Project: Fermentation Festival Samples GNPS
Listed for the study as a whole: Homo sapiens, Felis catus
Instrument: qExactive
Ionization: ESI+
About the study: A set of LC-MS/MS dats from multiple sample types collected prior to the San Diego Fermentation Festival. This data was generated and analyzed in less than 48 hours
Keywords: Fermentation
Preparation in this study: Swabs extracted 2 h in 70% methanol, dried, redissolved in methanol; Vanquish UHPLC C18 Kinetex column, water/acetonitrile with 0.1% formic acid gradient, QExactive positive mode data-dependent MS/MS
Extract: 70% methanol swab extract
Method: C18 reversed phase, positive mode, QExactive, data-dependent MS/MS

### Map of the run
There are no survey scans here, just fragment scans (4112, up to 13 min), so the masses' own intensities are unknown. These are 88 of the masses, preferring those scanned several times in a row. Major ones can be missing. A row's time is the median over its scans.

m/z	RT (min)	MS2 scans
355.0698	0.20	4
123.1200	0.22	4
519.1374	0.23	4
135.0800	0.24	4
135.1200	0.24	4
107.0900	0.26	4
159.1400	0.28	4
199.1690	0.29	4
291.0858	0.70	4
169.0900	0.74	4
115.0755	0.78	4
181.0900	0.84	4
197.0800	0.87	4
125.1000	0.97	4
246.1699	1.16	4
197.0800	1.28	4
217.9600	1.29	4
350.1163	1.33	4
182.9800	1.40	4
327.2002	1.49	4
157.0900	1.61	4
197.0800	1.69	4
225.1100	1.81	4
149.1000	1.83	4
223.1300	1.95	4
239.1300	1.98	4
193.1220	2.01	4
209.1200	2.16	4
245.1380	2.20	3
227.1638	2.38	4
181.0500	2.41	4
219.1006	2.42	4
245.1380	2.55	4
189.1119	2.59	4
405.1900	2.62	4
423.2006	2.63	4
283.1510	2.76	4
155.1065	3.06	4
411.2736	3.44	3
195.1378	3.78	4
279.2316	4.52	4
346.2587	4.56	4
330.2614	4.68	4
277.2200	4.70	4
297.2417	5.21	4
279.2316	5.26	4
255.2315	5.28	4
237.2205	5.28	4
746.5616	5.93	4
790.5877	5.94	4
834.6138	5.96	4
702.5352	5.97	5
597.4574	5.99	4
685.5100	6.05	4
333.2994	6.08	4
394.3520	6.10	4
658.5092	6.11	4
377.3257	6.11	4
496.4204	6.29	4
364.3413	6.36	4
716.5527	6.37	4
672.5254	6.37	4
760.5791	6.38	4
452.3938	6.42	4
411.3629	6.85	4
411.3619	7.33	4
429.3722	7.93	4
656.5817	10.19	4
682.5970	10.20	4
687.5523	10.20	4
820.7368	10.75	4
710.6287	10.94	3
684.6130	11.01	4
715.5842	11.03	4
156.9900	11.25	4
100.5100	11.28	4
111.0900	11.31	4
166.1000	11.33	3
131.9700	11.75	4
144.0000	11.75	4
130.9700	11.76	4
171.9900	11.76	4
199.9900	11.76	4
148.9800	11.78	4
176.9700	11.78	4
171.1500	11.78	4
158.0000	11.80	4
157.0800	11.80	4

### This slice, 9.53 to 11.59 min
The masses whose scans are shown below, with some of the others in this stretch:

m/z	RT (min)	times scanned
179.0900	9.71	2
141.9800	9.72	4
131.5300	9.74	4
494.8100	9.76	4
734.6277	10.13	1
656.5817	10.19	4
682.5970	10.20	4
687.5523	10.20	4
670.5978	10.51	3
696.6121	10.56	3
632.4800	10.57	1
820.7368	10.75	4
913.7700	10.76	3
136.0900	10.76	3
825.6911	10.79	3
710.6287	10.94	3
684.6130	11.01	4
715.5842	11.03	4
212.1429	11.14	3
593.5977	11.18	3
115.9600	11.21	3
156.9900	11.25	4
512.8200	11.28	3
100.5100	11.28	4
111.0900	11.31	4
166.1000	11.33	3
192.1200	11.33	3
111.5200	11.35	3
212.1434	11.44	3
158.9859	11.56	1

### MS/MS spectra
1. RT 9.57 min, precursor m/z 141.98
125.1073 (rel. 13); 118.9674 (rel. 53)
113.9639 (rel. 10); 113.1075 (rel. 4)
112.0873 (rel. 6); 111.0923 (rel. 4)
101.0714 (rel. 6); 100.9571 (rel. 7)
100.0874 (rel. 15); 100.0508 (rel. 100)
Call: No confident formula. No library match.

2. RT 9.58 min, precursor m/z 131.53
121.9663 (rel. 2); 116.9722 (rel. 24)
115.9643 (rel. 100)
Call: Reads as inorganic or metal-containing ion.

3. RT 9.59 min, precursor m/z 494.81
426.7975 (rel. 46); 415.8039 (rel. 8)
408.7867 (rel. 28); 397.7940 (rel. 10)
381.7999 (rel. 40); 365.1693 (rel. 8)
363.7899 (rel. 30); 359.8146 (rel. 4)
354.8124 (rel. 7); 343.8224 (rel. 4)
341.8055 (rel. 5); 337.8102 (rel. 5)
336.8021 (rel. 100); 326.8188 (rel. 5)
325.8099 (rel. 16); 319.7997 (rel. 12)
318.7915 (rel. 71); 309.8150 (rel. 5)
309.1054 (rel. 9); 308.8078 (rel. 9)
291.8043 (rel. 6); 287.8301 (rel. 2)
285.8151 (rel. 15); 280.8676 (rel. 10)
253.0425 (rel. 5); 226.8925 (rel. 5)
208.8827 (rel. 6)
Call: Reads as inorganic or metal-containing ion.

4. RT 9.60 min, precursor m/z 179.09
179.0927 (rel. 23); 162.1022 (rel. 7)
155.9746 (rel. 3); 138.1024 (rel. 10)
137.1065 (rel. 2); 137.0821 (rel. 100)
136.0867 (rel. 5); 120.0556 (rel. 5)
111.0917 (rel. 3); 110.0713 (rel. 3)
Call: By mass alone: 137.0821 C6H9N4+. No confident formula. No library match.

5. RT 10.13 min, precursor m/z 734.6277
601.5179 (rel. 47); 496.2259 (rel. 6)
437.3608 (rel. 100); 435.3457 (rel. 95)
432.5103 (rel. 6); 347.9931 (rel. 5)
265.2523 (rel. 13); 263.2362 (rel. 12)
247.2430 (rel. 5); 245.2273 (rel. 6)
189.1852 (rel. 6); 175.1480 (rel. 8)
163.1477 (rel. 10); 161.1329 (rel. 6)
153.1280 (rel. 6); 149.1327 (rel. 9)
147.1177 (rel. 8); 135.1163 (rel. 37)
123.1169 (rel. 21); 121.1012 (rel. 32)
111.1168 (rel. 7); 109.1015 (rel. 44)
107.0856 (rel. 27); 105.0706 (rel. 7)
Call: triacylglycerol; TG 42:3; C45H80O6; [M+NH4]+. Sum composition; the individual chains are not resolved.
Assigned peaks:
  105.0706 = C8H9+
  107.0856 = C8H11+
  109.1015 = C8H13+
  111.1168 = C8H15+
  123.1169 = C9H15+
  135.1163 = C10H15+
  147.1177 = C11H15+
  149.1327 = C11H17+
  153.1280 = C10H17O+
  161.1329 = C12H17+
  163.1477 = C12H19+
  175.1480 = C13H19+
  189.1852 = C11H25O2+
  245.2273 = C18H29+
  263.2362 = C18H31O+
  265.2523 = C18H33O+
  435.3457 = C27H47O4+
  437.3608 = C27H49O4+
  601.5179 = C39H69O4+

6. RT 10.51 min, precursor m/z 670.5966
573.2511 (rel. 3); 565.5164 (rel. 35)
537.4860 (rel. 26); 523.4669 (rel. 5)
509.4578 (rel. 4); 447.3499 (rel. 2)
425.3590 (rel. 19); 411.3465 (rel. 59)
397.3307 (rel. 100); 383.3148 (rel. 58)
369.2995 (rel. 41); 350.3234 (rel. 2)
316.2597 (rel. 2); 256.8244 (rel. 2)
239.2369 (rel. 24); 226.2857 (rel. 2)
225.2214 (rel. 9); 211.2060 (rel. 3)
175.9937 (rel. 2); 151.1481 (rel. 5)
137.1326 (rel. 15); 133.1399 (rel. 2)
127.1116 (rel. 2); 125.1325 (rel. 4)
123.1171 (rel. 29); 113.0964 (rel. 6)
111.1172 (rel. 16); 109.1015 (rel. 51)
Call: Level 3: TG 37:0 | C40H76O6 | [M+NH4]+. Only the total of carbons and double bonds is known.
Assigned peaks:
  109.1015 = C8H13+
  111.1172 = C8H15+
  113.0964 = C7H13O+
  123.1171 = C9H15+
  137.1326 = C10H17+
  151.1481 = C11H19+
  225.2214 = C15H29O+
  239.2369 = C16H31O+
  369.2995 = C22H41O4+
  383.3148 = C23H43O4+
  397.3307 = C24H45O4+
  411.3465 = C25H47O4+
  537.4860 = C34H65O4+

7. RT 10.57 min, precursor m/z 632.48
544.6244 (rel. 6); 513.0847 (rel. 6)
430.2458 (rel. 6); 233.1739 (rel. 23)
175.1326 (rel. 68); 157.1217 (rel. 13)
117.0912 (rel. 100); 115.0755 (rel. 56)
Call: By mass alone: 117.0912 C6H13O2+, 115.0755 C6H11O2+. No confident formula. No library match.

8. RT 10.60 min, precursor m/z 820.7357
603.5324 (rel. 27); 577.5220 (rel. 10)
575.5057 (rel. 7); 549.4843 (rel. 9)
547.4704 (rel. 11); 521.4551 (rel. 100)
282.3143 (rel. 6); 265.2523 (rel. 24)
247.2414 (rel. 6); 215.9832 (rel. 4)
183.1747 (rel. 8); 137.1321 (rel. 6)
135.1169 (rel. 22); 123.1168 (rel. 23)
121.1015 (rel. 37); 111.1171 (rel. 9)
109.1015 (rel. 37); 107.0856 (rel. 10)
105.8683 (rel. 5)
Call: Level 3: TG 48:2 | C51H94O6 | [M+NH4]+.
Assigned peaks:
  107.0856 = C8H11+
  109.1015 = C8H13+
  111.1171 = C8H15+
  123.1168 = C9H15+
  135.1169 = C10H15+
  137.1321 = C10H17+
  183.1747 = C12H23O+
  247.2414 = C18H31+
  265.2523 = C18H33O+
  521.4551 = C33H61O4+
  547.4704 = C35H63O4+
  603.5324 = C39H71O4+

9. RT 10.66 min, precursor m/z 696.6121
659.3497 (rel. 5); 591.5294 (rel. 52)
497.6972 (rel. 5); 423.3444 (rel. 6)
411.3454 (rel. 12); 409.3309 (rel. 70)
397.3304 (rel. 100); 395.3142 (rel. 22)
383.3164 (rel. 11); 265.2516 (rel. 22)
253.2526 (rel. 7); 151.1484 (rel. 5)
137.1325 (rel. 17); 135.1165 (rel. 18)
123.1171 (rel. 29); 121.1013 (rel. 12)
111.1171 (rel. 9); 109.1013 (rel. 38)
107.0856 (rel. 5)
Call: By mass alone: 137.1325 C10H17+, 135.1165 C10H15+, 123.1171 C9H15+, 111.1171 C8H15+, 109.1013 C8H13+. No confident formula. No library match.

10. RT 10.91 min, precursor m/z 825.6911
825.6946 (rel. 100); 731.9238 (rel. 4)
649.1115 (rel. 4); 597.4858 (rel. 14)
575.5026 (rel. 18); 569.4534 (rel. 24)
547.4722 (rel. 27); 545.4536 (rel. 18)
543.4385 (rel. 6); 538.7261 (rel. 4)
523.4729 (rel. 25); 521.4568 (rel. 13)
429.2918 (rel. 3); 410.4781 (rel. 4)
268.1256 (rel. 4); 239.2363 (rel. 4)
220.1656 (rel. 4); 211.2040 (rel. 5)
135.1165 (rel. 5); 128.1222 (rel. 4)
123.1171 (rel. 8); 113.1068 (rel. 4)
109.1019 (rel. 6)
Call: This mass peaks at the same time as that of scan 8, and the two masses fit one molecule, C51H94O6, as [M+NH4]+ there and [M+Na]+ here. Going by this scan only: By mass alone: 135.1165 C10H15+, 123.1171 C9H15+, 113.1068 C6H13N2+. No confident formula. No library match.

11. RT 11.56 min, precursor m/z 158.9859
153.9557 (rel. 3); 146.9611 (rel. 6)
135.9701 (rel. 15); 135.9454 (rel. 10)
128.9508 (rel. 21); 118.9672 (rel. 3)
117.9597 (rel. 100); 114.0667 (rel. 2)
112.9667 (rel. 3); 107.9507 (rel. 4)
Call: Reads as inorganic or metal-containing ion.

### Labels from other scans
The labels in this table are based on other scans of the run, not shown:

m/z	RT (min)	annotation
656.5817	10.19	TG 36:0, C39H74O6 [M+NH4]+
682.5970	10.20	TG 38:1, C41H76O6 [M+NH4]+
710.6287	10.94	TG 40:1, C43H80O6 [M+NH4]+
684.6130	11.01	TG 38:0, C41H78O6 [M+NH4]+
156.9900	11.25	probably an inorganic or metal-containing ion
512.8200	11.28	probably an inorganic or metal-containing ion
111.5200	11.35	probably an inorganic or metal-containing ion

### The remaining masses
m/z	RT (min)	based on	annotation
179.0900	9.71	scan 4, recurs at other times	unknown (perhaps background, or a peak's tail)
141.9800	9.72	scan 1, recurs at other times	unknown (perhaps background, or a peak's tail)
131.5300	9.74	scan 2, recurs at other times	probably an inorganic or metal-containing ion (perhaps background, or a peak's tail)
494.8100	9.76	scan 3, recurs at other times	probably an inorganic or metal-containing ion (perhaps background, or a peak's tail)
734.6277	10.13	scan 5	TG 42:3, C45H80O6 [M+NH4]+
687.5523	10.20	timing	probably [M+Na]+ of the molecule that gives 682.5970 (TG 38:1)
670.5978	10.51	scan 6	TG 37:0, C40H76O6 [M+NH4]+
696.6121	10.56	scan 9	unknown
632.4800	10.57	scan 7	unknown
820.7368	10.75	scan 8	TG 48:2, C51H94O6 [M+NH4]+
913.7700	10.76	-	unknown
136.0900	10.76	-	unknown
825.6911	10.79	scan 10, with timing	probably [M+Na]+ of the molecule that gives 820.7368 (TG 48:2)
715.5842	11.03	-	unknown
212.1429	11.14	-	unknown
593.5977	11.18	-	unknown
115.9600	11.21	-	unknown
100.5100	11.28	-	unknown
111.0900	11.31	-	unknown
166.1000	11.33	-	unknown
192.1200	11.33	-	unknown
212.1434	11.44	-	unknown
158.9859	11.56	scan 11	probably an inorganic or metal-containing ion

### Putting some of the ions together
- At 10.20 min, 2 masses probably come from one molecule, TG 38:1 (C41H76O6): 682.5970 [M+NH4]+ and 687.5523 [M+Na]+.
- At 10.75 min, 2 masses probably come from one molecule, TG 48:2 (C51H94O6): 820.7368 [M+NH4]+ and 825.6911 [M+Na]+.